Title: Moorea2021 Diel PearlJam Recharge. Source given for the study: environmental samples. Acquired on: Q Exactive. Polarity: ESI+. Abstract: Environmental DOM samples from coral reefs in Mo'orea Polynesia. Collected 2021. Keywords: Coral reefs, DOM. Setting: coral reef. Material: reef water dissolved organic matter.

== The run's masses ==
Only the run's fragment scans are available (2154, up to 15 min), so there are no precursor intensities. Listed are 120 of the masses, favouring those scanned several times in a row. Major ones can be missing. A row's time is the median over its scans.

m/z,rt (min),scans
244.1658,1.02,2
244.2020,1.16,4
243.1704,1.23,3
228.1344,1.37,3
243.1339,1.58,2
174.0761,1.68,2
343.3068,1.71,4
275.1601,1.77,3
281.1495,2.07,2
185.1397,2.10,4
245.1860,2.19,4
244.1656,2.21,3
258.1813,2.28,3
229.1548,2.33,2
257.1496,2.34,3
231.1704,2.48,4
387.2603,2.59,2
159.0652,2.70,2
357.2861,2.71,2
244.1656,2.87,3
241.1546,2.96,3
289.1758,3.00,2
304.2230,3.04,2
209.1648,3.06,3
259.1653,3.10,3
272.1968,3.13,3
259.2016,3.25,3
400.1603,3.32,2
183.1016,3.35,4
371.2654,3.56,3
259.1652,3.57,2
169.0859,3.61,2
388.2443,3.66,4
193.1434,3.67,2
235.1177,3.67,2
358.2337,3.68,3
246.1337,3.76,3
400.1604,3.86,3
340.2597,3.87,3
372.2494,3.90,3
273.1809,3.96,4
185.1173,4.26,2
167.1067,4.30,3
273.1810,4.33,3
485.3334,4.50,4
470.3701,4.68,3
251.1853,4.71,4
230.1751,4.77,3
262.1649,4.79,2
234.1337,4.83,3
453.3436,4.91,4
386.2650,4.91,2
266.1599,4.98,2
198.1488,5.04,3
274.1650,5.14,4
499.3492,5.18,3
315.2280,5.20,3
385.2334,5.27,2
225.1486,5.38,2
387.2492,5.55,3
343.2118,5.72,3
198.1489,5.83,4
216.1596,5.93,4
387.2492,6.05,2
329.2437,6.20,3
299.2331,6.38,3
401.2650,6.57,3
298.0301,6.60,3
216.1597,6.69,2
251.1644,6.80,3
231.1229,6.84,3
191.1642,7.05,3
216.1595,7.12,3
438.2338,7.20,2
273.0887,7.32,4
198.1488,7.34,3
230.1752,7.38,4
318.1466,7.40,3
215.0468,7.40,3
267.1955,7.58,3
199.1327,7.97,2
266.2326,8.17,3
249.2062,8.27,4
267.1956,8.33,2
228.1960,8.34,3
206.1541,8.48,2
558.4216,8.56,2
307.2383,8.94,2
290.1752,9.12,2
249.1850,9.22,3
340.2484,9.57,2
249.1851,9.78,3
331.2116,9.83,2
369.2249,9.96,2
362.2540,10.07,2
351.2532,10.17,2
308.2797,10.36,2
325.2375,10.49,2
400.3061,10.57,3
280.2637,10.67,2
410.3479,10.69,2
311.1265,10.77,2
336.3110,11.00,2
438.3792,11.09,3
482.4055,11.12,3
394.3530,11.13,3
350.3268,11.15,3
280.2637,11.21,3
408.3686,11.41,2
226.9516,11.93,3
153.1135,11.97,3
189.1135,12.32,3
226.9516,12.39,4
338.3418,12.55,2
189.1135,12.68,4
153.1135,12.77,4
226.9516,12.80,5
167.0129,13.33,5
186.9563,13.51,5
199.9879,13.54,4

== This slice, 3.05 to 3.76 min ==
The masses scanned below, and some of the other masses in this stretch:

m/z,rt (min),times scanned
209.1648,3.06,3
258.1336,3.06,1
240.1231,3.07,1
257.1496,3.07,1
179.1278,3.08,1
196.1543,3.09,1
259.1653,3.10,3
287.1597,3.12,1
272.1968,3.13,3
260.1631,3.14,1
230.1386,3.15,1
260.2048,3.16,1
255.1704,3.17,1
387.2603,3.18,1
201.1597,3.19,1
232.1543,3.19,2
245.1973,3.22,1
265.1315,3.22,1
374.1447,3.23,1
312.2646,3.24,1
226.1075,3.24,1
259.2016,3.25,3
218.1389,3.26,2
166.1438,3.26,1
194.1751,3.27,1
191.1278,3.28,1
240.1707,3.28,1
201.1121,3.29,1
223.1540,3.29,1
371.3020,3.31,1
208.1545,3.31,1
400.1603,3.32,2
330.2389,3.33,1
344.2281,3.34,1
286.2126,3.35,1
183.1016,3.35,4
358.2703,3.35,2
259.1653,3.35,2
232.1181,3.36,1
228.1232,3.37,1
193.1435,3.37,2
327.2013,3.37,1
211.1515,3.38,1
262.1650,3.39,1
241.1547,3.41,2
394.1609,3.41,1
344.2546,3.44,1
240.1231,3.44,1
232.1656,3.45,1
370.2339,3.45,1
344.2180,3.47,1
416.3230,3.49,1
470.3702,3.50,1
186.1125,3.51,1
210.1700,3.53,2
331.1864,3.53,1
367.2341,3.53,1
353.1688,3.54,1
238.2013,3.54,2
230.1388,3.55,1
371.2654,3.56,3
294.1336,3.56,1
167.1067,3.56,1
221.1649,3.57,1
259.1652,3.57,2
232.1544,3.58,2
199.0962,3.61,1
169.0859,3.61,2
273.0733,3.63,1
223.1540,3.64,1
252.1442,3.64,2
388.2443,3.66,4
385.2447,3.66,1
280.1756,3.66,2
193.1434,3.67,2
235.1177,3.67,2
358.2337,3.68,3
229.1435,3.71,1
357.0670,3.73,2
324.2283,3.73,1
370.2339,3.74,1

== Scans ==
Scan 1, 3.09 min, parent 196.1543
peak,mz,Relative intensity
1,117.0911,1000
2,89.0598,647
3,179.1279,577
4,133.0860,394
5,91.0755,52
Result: [M+NH4]+ of C8H18O4, probably 2-[2-(2-Ethoxyethoxy)ethoxy]ethanol, CCOCCOCCOCCO. Estimated probability 0.74.
Peak formulas, by exact mass: 179.1279 = C8H19O4+; 133.0860 = C6H13O3+; 117.0911 = C6H13O2+; 91.0755 = C4H11O2+; 89.0598 = C4H9O2+
Possible structures for C8H18O4 [M+NH4]+ (probability): 2-[2-(2-Ethoxyethoxy)ethoxy]ethanol, CCOCCOCCOCCO 0.74; something else 0.26

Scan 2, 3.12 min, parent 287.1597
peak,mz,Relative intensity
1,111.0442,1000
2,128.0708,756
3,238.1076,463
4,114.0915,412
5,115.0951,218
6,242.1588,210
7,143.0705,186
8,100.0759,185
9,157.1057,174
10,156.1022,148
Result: Best ion formula, uncertain: C13H23N2O5+. Estimated probability 0.85.
Peak formulas, by exact mass: 238.1076 = C12H16NO4+; 156.1022 = C8H14NO2+; 143.0705 = C7H11O3+; 128.0708 = C6H10NO2+; 114.0915 = C6H12NO+; 111.0442 = C6H7O2+; 100.0759 = C5H10NO+

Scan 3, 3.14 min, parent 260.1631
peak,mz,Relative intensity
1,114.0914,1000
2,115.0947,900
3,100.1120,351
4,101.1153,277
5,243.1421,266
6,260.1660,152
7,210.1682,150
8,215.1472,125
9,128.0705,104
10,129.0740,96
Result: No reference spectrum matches. No formula scored well. By mass alone: 128.0705 C6H10NO2+, 114.0914 C6H12NO+, 100.1120 C6H14N+.

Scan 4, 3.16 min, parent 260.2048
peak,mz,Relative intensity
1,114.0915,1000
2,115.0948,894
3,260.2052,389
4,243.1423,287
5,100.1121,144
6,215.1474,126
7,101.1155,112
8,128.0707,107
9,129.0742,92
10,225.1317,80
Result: Composition C13H27N2O3+; not identified further. What was isolated is the M+1 isotope of that ion.

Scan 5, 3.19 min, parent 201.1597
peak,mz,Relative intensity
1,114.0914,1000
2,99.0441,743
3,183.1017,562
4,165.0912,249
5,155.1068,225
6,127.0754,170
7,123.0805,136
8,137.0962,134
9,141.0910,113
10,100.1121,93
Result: Likely formula C10H20N2O2 ([M+H]+, ion C10H21N2O2+). Estimated probability 0.93.
Peak formulas, by exact mass: 155.1068 = C9H15O2+; 141.0910 = C8H13O2+; 137.0962 = C9H13O+; 127.0754 = C7H11O2+; 123.0805 = C8H11O+; 114.0914 = C6H12NO+; 100.1121 = C6H14N+; 99.0441 = C5H7O2+

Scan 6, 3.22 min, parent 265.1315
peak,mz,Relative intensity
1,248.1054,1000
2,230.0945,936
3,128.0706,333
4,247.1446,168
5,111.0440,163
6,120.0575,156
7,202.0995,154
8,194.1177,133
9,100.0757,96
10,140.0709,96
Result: Best ion formula, uncertain: C12H22KN2O2+. Another ion of the same compound would help confirm this. Estimated probability 0.84.
Peak formulas, by exact mass: 248.1054 = C12H19KNO2+; 230.0945 = C12H17KNO+; 202.0995 = C11H17KN+; 194.1177 = C11H16NO2+; 140.0709 = C7H10NO2+; 128.0706 = C6H10NO2+; 120.0575 = C8H8O+•; 111.0440 = C6H7O2+; 100.0757 = C5H10NO+

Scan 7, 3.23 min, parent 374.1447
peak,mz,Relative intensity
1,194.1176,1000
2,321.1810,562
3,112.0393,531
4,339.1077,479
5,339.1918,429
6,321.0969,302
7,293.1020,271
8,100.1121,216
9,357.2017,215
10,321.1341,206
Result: Best ion formula, uncertain: C16H24NO9+. Estimated probability 0.88.
Peak formulas, by exact mass: 339.1077 = C16H19O8+; 321.0969 = C16H17O7+; 293.1020 = C15H17O6+; 194.1176 = C11H16NO2+

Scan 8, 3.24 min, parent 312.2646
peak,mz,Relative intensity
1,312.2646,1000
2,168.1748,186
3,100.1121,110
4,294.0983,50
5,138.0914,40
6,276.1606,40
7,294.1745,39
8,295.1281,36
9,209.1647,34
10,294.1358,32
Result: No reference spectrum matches. Tentative formulas, best first: C17H34N3O2+ 0.61. Top candidate: [M+H]+ of C17H33N3O2. Under C17H34N3O2+: assigned ions: 209.1647 C12H21N2O+, 168.1748 C11H22N+, 138.0914 C8H12NO+, 100.1121 C6H14N+.

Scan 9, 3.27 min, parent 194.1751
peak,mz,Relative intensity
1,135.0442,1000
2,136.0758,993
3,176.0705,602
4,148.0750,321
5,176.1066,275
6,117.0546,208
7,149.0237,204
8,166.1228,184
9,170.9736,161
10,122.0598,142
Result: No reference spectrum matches. No formula scored well.

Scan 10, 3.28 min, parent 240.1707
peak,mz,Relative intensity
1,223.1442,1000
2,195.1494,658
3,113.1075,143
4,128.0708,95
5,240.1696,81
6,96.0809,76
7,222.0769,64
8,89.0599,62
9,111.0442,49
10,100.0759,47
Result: Composition C12H22N3O2+; not identified further. Estimated probability 1.00.
Peak formulas, by exact mass: 240.1696 = C12H22N3O2+ precursor; 223.1442 = C12H19N2O2+; 195.1494 = C11H19N2O+; 128.0708 = C6H10NO2+; 113.1075 = C6H13N2+; 111.0442 = C6H7O2+; 100.0759 = C5H10NO+; 96.0809 = C6H10N+
Possible structures for C12H21N3O2 [M+H]+ (probability): N#CCCCCCNC(=O)CCCCC(N)=O (in silico) 0.15; something else 0.85

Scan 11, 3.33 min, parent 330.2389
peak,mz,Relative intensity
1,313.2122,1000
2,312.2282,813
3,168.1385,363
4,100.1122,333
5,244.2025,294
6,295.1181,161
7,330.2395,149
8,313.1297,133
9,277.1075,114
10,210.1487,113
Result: Likely formula C16H31N3O4 ([M+H]+, ion C16H32N3O4+). Estimated probability 0.87.
Peak formulas, by exact mass: 330.2395 = C16H32N3O4+ precursor; 313.2122 = C16H29N2O4+; 312.2282 = C16H30N3O3+; 244.2025 = C12H26N3O2+; 210.1487 = C12H20NO2+; 168.1385 = C10H18NO+; 100.1122 = C6H14N+

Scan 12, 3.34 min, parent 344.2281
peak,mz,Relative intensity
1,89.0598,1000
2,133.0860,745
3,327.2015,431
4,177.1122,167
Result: heptaethylene glycol, OCCOCCOCCOCCOCCOCCOCCO; C14H30O8, [M+NH4]+. No standard was run. Estimated probability 0.96.
Peak formulas, by exact mass: 327.2015 = C14H31O8+; 177.1122 = C8H17O4+; 133.0860 = C6H13O3+; 89.0598 = C4H9O2+
Possible structures for C14H30O8 [M+NH4]+ (probability): heptaethylene glycol, OCCOCCOCCOCCOCCOCCOCCO 0.96; something else 0.04

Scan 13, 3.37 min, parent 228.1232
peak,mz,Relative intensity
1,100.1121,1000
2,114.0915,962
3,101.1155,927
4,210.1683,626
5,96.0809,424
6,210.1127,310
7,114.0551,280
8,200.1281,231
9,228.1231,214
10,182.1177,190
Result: Composition C11H18NO4+; not identified further. Estimated probability 1.00.
Peak formulas, by exact mass: 228.1231 = C11H18NO4+ precursor; 210.1127 = C11H16NO3+; 200.1281 = C10H18NO3+; 182.1177 = C10H16NO2+; 114.0915 = C6H12NO+; 114.0551 = C5H8NO2+; 100.1121 = C6H14N+; 96.0809 = C6H10N+

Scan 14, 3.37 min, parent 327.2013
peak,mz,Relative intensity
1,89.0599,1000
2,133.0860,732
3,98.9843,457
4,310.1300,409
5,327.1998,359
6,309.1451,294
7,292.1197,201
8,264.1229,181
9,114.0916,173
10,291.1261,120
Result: Comes out with scan 12, and together they fit one molecule, C14H30O8, as [M+NH4]+ there and [M+H]+ here. [M+H]+ of C14H30O8; best candidate, uncertain: heptaethylene glycol, OCCOCCOCCOCCOCCOCCOCCO.

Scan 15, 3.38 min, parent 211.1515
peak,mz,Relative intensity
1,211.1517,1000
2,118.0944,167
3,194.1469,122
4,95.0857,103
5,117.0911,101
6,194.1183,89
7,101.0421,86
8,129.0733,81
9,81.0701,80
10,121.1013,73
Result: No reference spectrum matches. No formula scored well. By mass alone: 121.1013 C9H13+, 95.0857 C7H11+, 81.0701 C6H9+.

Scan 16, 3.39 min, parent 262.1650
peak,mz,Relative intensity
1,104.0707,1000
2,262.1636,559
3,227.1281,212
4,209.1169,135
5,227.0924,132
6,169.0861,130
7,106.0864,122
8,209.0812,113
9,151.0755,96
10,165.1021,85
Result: Composition C12H24NO5+; not identified further. Estimated probability 0.98.
Peak formulas, by exact mass: 262.1636 = C12H24NO5+ precursor; 227.1281 = C12H19O4+; 209.1169 = C12H17O3+; 169.0861 = C9H13O3+; 151.0755 = C9H11O2+

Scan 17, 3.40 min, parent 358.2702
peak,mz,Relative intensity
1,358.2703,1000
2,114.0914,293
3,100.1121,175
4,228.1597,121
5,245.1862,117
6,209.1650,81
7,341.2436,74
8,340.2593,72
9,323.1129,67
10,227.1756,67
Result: [M+H]+ of C18H35N3O4; best candidate, uncertain: 6-[6-(6-aminohexanoylamino)hexanoylamino]hexanoic acid, NCCCCCC(=O)NCCCCCC(=O)NCCCCCC(=O)O. Estimated probability 0.61.
Peak formulas, by exact mass: 358.2703 = C18H36N3O4+ precursor; 341.2436 = C18H33N2O4+; 340.2593 = C18H34N3O3+; 245.1862 = C12H25N2O3+; 228.1597 = C12H22NO3+; 227.1756 = C12H23N2O2+; 209.1650 = C12H21N2O+; 114.0914 = C6H12NO+; 100.1121 = C6H14N+
Possible structures for C18H35N3O4 [M+H]+ (probability): 6-[6-(6-aminohexanoylamino)hexanoylamino]hexanoic acid, NCCCCCC(=O)NCCCCCC(=O)NCCCCCC(=O)O 0.61; something else 0.39

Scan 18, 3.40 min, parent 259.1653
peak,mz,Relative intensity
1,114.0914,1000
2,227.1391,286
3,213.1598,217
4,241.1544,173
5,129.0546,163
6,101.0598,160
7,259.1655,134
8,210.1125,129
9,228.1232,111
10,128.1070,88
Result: Likely formula C12H22N2O4 ([M+H]+, ion C12H23N2O4+). Estimated probability 0.98.
Peak formulas, by exact mass: 259.1655 = C12H23N2O4+ precursor; 241.1544 = C12H21N2O3+; 228.1232 = C11H18NO4+; 227.1391 = C11H19N2O3+; 213.1598 = C11H21N2O2+; 210.1125 = C11H16NO3+; 129.0546 = C6H9O3+; 128.1070 = C7H14NO+; 114.0914 = C6H12NO+; 101.0598 = C5H9O2+

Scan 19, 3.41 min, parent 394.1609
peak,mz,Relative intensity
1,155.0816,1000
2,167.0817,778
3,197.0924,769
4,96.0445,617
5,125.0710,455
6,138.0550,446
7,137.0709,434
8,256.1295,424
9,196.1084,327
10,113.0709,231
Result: Best ion formula, uncertain: C18H24N3O7+. Estimated probability 0.60.
Peak formulas, by exact mass: 256.1295 = C11H18N3O4+; 197.0924 = C9H13N2O3+; 196.1084 = C9H14N3O2+; 167.0817 = C8H11N2O2+; 155.0816 = C7H11N2O2+; 138.0550 = C7H8NO2+; 137.0709 = C7H9N2O+; 125.0710 = C6H9N2O+; 113.0709 = C5H9N2O+; 96.0445 = C5H6NO+

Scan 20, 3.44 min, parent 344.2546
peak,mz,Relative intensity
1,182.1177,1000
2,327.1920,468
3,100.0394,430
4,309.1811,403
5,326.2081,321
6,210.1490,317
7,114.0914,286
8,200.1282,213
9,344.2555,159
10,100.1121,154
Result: Likely formula C17H33N3O4 ([M+H]+, ion C17H34N3O4+). Estimated probability 0.84. Likely class: Fatty Acyls. This scan alone may not settle the call.
Peak formulas, by exact mass: 344.2555 = C17H34N3O4+ precursor; 210.1490 = C12H20NO2+; 200.1282 = C10H18NO3+; 182.1177 = C10H16NO2+; 114.0914 = C6H12NO+; 100.1121 = C6H14N+; 100.0394 = C4H6NO2+

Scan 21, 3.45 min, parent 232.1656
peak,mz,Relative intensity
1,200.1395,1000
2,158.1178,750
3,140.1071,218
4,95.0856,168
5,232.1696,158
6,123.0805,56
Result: Likely formula C10H21N3O3 ([M+H]+, ion C10H22N3O3+). This scan alone may not settle the call. Estimated probability 0.86.
Peak formulas, by exact mass: 200.1395 = C9H18N3O2+; 158.1178 = C8H16NO2+; 140.1071 = C8H14NO+; 123.0805 = C8H11O+; 95.0856 = C7H11+

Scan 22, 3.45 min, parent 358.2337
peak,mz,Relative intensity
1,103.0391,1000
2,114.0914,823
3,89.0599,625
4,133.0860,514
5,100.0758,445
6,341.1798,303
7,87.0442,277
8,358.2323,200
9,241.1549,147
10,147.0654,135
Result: Best ion formula, uncertain: C17H32N3O5+. Estimated probability 0.84.
Peak formulas, by exact mass: 358.2323 = C17H32N3O5+ precursor; 241.1549 = C12H21N2O3+; 147.0654 = C6H11O4+; 114.0914 = C6H12NO+; 103.0391 = C4H7O3+; 100.0758 = C5H10NO+; 87.0442 = C4H7O2+

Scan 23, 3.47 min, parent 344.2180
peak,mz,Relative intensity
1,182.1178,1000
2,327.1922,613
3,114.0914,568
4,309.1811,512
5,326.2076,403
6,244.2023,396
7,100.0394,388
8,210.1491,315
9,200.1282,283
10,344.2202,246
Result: Likely formula C16H29N3O5 ([M+H]+, ion C16H30N3O5+). Estimated probability 0.93.
Peak formulas, by exact mass: 344.2202 = C16H30N3O5+ precursor; 327.1922 = C16H27N2O5+; 326.2076 = C16H28N3O4+; 309.1811 = C16H25N2O4+; 244.2023 = C12H26N3O2+; 210.1491 = C12H20NO2+; 200.1282 = C10H18NO3+; 182.1178 = C10H16NO2+; 114.0914 = C6H12NO+; 100.0394 = C4H6NO2+

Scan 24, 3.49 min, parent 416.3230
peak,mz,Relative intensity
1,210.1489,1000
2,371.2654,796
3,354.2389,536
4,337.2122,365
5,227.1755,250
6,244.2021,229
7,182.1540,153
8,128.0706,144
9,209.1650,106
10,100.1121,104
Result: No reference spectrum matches. No formula scored well. Mass differences fit C2H7N to 371.2654. By mass alone: 128.0706 C6H10NO2+, 100.1121 C6H14N+.

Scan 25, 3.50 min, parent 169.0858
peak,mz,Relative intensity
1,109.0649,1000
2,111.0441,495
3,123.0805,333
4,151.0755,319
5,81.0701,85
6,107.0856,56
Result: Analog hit: 3-hydroxy-4,6-nonadienoic acid | CCC=CC=CC(O)CC(=O)O | [M+H-H2O]+ | delta +15.9949 | +O. That gives C9H13O3+. The formula is firmer than the structure.
Peak formulas, by exact mass: 151.0755 = C9H11O2+; 123.0805 = C8H11O+; 111.0441 = C6H7O2+; 109.0649 = C7H9O+; 107.0856 = C8H11+; 81.0701 = C6H9+

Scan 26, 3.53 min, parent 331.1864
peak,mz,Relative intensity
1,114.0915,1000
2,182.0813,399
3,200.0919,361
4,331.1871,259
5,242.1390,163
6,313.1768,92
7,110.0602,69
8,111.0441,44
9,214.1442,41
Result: Tentatively O=C(O)CCCNC(=O)CCCCCC(=O)NCCCC(=O)O or a related isomer (C15H26N2O6, [M+H]+). Estimated probability 0.51.
Peak formulas, by exact mass: 331.1871 = C15H27N2O6+ precursor; 313.1768 = C15H25N2O5+; 242.1390 = C12H20NO4+; 214.1442 = C11H20NO3+; 200.0919 = C9H14NO4+; 182.0813 = C9H12NO3+; 114.0915 = C6H12NO+; 111.0441 = C6H7O2+; 110.0602 = C6H8NO+

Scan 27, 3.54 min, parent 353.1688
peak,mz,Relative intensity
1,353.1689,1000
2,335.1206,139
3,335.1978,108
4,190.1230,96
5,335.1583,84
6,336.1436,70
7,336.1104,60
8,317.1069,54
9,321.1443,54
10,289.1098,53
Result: Comes out with scan 26, and the two masses fit one molecule, C15H26N2O6, as [M+H]+ there and [M+Na]+ here. So this ion is probably C15H26N2NaO6+.

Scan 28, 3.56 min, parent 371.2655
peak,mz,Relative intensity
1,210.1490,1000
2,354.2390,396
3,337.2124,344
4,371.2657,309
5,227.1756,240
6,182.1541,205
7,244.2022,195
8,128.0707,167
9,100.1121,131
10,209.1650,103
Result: [M+H]+ of C18H34N4O4, probably N'-[6-[(6-amino-6-oxohexanoyl)amino]hexyl]hexanediamide, NC(=O)CCCCC(=O)NCCCCCCNC(=O)CCCCC(N)=O. Estimated probability 0.76.
Peak formulas, by exact mass: 371.2657 = C18H35N4O4+ precursor; 354.2390 = C18H32N3O4+; 244.2022 = C12H26N3O2+; 227.1756 = C12H23N2O2+; 210.1490 = C12H20NO2+; 209.1650 = C12H21N2O+; 182.1541 = C11H20NO+; 128.0707 = C6H10NO2+; 100.1121 = C6H14N+
Possible structures for C18H34N4O4 [M+H]+ (probability): N'-[6-[(6-amino-6-oxohexanoyl)amino]hexyl]hexanediamide, NC(=O)CCCCC(=O)NCCCCCCNC(=O)CCCCC(N)=O 0.76; something else 0.24

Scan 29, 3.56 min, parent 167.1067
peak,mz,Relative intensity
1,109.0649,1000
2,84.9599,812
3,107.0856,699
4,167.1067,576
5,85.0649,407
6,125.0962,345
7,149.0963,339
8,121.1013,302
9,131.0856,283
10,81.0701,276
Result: Likely formula C10H14O2 ([M+H]+, ion C10H15O2+). Estimated probability 0.83.
Peak formulas, by exact mass: 167.1067 = C10H15O2+ precursor; 149.0963 = C10H13O+; 131.0856 = C10H11+; 125.0962 = C8H13O+; 121.1013 = C9H13+; 109.0649 = C7H9O+; 107.0856 = C8H11+; 85.0649 = C5H9O+; 81.0701 = C6H9+

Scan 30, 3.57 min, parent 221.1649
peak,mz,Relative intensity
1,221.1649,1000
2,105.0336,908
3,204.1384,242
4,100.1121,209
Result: [M+H]+ of C13H20N2O; best candidate, uncertain: N-(6-aminohexyl)benzamide, NCCCCCCNC(=O)c1ccccc1. Estimated probability 0.54.
Peak formulas, by exact mass: 221.1649 = C13H21N2O+ precursor; 204.1384 = C13H18NO+; 105.0336 = C7H5O+; 100.1121 = C6H14N+
Possible structures for C13H20N2O [M+H]+ (probability): N-(6-aminohexyl)benzamide, NCCCCCCNC(=O)c1ccccc1 0.54; something else 0.46

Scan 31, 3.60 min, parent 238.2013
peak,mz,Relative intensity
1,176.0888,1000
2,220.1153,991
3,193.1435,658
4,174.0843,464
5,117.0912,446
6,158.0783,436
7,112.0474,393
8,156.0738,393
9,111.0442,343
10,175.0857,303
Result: Best ion formula, uncertain: C11H28NO4+. This scan alone may not settle the call. Some main peaks are unassigned, so the spectrum may be mixed.

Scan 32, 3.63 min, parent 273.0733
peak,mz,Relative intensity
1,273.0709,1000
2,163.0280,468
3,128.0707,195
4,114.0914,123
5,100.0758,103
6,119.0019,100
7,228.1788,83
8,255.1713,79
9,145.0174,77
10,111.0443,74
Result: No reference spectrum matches. No formula scored well. By mass alone: 128.0707 C6H10NO2+, 114.0914 C6H12NO+, 111.0443 C6H7O2+, 100.0758 C5H10NO+.

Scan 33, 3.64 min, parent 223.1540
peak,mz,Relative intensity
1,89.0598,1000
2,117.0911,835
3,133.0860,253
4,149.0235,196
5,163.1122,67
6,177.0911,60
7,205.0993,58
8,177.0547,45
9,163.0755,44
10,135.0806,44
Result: [M+H]+ of C10H22O5; best candidate, uncertain: 3,6,9,12-Tetraoxatetradecan-1-ol, CCOCCOCCOCCOCCO. Estimated probability 0.57.
Peak formulas, by exact mass: 135.0806 = C9H11O+; 133.0860 = C6H13O3+; 117.0911 = C6H13O2+; 89.0598 = C4H9O2+
Possible structures for C10H22O5 [M+H]+ (probability): 3,6,9,12-Tetraoxatetradecan-1-ol, CCOCCOCCOCCOCCO 0.57; something else 0.43

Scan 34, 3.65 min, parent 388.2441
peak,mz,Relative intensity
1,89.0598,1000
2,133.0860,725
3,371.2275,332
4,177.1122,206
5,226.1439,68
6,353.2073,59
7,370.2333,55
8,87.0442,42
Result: Composition C18H34N3O6+; not identified further. This scan alone may not settle the call. Estimated probability 0.93.
Peak formulas, by exact mass: 370.2333 = C18H32N3O5+; 353.2073 = C18H29N2O5+; 226.1439 = C12H20NO3+; 177.1122 = C8H17O4+; 133.0860 = C6H13O3+; 89.0598 = C4H9O2+; 87.0442 = C4H7O2+

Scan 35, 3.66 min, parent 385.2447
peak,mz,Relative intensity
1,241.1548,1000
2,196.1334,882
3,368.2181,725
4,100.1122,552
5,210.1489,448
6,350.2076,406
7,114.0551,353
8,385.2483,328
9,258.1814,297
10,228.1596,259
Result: Likely formula C18H32N4O5 ([M+H]+, ion C18H33N4O5+). Estimated probability 0.89.
Peak formulas, by exact mass: 385.2483 = C18H33N4O5+ precursor; 368.2181 = C18H30N3O5+; 350.2076 = C18H28N3O4+; 258.1814 = C12H24N3O3+; 241.1548 = C12H21N2O3+; 228.1596 = C12H22NO3+; 210.1489 = C12H20NO2+; 196.1334 = C11H18NO2+; 114.0551 = C5H8NO2+; 100.1122 = C6H14N+

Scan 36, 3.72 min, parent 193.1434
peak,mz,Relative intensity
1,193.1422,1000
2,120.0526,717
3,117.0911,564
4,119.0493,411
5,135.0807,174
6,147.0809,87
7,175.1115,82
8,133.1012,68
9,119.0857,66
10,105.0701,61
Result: Composition C9H21O4+; not identified further. This scan alone may not settle the call.

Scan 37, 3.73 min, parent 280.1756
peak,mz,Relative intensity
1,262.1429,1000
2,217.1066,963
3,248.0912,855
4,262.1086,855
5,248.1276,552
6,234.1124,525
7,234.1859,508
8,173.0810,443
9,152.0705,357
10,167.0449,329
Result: Best ion formula, uncertain: C12H26NO6+.

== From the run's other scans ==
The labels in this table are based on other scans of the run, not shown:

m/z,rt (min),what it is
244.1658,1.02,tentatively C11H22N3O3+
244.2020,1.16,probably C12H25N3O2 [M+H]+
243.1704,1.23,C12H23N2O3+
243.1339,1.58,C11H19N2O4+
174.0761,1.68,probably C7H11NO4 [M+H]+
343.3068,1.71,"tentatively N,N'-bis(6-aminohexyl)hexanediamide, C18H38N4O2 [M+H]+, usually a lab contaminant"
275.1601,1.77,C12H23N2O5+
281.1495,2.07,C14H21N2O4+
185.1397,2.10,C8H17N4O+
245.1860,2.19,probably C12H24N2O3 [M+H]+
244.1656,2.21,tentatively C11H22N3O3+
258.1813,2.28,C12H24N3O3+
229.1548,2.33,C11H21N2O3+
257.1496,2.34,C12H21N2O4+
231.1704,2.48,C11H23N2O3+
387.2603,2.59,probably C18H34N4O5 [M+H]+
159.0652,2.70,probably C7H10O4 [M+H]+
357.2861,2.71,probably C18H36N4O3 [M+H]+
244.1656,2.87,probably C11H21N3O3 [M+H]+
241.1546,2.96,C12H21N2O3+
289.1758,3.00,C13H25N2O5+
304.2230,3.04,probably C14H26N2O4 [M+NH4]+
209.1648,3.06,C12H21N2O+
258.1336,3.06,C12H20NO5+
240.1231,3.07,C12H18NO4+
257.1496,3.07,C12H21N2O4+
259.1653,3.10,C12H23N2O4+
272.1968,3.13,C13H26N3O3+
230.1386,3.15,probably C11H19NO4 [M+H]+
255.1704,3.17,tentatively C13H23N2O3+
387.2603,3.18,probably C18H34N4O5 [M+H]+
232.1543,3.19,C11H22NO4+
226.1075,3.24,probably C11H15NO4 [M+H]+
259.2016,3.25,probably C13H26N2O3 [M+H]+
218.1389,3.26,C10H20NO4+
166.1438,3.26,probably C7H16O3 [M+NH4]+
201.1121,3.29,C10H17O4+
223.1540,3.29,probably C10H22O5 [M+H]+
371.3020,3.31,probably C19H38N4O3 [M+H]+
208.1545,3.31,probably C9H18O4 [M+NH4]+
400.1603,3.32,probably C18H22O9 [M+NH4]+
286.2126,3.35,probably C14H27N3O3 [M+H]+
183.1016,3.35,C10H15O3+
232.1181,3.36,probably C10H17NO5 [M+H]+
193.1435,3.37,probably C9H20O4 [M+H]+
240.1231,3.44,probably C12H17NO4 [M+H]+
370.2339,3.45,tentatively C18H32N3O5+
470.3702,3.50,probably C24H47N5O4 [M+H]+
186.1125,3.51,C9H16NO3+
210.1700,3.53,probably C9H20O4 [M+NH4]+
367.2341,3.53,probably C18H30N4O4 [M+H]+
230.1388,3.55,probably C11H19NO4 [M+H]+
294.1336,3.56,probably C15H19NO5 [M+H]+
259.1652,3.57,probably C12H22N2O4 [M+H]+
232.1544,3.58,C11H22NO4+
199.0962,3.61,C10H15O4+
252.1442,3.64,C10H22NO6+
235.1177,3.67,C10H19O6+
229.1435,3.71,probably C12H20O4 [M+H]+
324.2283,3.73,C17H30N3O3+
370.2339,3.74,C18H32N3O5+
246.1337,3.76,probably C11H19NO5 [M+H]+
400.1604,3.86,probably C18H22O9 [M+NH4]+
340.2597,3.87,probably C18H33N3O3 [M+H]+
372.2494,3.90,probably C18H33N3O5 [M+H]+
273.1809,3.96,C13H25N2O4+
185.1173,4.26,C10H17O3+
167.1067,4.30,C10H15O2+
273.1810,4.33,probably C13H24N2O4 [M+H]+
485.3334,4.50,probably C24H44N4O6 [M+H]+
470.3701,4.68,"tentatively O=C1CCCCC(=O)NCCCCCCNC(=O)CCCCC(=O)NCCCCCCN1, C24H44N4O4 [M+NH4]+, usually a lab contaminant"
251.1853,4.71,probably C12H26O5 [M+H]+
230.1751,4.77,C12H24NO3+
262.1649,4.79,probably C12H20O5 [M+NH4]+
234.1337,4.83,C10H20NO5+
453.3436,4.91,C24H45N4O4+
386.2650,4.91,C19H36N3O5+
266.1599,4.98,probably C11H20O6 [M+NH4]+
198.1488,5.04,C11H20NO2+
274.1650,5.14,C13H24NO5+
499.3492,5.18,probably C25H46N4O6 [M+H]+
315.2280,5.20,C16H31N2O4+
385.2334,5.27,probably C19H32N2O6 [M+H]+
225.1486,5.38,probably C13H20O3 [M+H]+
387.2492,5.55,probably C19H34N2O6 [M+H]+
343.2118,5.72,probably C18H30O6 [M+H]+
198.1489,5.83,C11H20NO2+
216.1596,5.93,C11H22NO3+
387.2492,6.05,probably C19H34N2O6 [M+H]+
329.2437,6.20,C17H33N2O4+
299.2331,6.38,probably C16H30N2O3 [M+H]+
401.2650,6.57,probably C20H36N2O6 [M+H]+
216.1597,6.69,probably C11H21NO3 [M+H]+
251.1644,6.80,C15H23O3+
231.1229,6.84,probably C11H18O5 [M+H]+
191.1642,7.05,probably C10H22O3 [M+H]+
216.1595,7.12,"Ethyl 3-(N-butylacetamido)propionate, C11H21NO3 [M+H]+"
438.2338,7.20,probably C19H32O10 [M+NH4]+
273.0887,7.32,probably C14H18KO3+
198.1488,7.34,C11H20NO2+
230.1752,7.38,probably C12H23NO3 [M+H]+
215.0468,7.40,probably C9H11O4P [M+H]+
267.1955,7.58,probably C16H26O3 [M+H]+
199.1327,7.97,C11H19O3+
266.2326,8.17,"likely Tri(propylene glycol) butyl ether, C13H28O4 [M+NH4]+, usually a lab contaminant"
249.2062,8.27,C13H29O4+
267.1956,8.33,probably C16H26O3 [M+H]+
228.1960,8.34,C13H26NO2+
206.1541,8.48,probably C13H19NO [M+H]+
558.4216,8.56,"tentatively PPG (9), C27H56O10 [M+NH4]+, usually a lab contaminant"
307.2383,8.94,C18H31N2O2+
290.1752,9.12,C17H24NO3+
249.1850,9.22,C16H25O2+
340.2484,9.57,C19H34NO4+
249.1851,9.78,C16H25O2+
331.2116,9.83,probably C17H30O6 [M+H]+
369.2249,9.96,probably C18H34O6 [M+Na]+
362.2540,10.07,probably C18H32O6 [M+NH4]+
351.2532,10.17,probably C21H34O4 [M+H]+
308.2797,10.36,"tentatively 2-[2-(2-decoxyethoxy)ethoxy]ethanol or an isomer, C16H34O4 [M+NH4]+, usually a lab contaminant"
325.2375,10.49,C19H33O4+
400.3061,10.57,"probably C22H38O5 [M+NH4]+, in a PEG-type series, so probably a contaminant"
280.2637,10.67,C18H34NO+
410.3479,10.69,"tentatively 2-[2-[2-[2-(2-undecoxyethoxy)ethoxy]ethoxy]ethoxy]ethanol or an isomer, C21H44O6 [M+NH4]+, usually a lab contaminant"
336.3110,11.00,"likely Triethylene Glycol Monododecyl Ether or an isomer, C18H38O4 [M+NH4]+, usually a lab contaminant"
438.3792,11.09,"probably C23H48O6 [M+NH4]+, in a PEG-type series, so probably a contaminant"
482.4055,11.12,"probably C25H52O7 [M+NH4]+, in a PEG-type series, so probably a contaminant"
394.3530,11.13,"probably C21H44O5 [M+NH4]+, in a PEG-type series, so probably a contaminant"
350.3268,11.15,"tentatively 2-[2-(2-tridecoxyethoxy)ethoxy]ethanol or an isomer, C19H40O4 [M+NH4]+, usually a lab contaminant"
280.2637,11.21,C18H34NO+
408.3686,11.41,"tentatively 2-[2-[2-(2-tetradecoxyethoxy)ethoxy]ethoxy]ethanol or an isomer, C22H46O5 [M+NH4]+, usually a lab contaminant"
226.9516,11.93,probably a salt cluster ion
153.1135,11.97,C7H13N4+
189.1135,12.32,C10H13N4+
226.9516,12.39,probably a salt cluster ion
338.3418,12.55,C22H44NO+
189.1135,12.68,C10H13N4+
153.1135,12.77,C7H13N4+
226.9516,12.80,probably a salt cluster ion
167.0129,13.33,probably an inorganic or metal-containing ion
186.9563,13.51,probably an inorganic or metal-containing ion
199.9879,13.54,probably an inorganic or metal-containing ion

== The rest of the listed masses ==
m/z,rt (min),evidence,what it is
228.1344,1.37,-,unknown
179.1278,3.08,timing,"probably [M+H]+ of the molecule that gives 196.1543 (likely 2-[2-(2-Ethoxyethoxy)ethoxy]ethanol), usually a lab contaminant"
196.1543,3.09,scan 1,"likely 2-[2-(2-Ethoxyethoxy)ethoxy]ethanol, C8H18O4 [M+NH4]+, usually a lab contaminant"
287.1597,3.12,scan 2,tentatively C13H23N2O5+
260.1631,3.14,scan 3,unknown
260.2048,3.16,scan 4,perhaps an isotope peak of C13H27N2O3+
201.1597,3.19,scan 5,probably C10H20N2O2 [M+H]+
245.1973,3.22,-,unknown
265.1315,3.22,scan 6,tentatively C12H22KN2O2+
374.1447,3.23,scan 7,tentatively C16H24NO9+
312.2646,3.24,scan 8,unknown
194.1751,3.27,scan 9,unknown
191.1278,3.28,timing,probably [M+H]+ of the molecule that gives 208.1545 (C9H18O4)
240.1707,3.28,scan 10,C12H22N3O2+
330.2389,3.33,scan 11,probably C16H31N3O4 [M+H]+
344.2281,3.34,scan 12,"heptaethylene glycol, C14H30O8 [M+NH4]+, usually a lab contaminant"
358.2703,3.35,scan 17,"tentatively 6-[6-(6-aminohexanoylamino)hexanoylamino]hexanoic acid, C18H35N3O4 [M+H]+, usually a lab contaminant"
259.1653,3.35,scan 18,probably C12H22N2O4 [M+H]+
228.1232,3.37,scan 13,C11H18NO4+
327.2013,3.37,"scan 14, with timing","probably [M+H]+ of the molecule that gives 344.2281 (heptaethylene glycol), usually a lab contaminant"
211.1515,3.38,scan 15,unknown
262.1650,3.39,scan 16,C12H24NO5+
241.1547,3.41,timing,probably [M+H-H2O]+ of the molecule that gives 259.1653 (C12H22N2O4)
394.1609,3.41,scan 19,tentatively C18H24N3O7+
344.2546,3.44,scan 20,probably C17H33N3O4 [M+H]+
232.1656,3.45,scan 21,probably C10H21N3O3 [M+H]+
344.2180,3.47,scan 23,probably C16H29N3O5 [M+H]+
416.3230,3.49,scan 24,unknown
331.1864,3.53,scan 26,"tentatively O=C(O)CCCNC(=O)CCCCCC(=O)NCCCC(=O)O or an isomer, C15H26N2O6 [M+H]+"
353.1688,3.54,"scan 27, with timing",probably [M+Na]+ of the molecule that gives 331.1864 (tentatively O=C(O)CCCNC(=O)CCCCCC(=O)NCCCC(=O)O or an isomer)
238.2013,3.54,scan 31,tentatively C11H28NO4+ (the spectrum may be mixed)
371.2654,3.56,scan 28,"likely N'-[6-[(6-amino-6-oxohexanoyl)amino]hexyl]hexanediamide, C18H34N4O4 [M+H]+, usually a lab contaminant"
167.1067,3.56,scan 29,probably C10H14O2 [M+H]+
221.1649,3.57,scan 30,"tentatively N-(6-aminohexyl)benzamide, C13H20N2O [M+H]+"
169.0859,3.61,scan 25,C9H13O3+
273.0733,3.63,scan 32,unknown
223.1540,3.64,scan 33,"tentatively 3,6,9,12-Tetraoxatetradecan-1-ol, C10H22O5 [M+H]+, usually a lab contaminant"
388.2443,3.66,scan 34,probably C18H34N3O6+
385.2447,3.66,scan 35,probably C18H32N4O5 [M+H]+
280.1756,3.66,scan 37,tentatively C12H26NO6+
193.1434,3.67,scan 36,probably C9H21O4+
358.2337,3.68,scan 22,tentatively C17H32N3O5+
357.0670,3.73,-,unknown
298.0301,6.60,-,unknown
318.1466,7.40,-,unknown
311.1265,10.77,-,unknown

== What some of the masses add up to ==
- At 3.09 min, 2 masses probably come from one molecule, likely 2-[2-(2-Ethoxyethoxy)ethoxy]ethanol (C8H18O4), usually a lab contaminant: 196.1543 [M+NH4]+ and 179.1278 [M+H]+.
- At 3.31 min, 2 masses probably come from one molecule, C9H18O4: 208.1545 [M+NH4]+ and 191.1278 [M+H]+.
- At 3.34 min, 2 masses probably come from one molecule, heptaethylene glycol (C14H30O8), usually a lab contaminant: 344.2281 [M+NH4]+ and 327.2013 [M+H]+.
- At 3.35 min, 2 masses probably come from one molecule, C12H22N2O4: 259.1653 [M+H]+ and 241.1547 [M+H-H2O]+.
- At 3.53 min, 2 masses probably come from one molecule, tentatively O=C(O)CCCNC(=O)CCCCCC(=O)NCCCC(=O)O or an isomer (C15H26N2O6): 331.1864 [M+H]+ and 353.1688 [M+Na]+.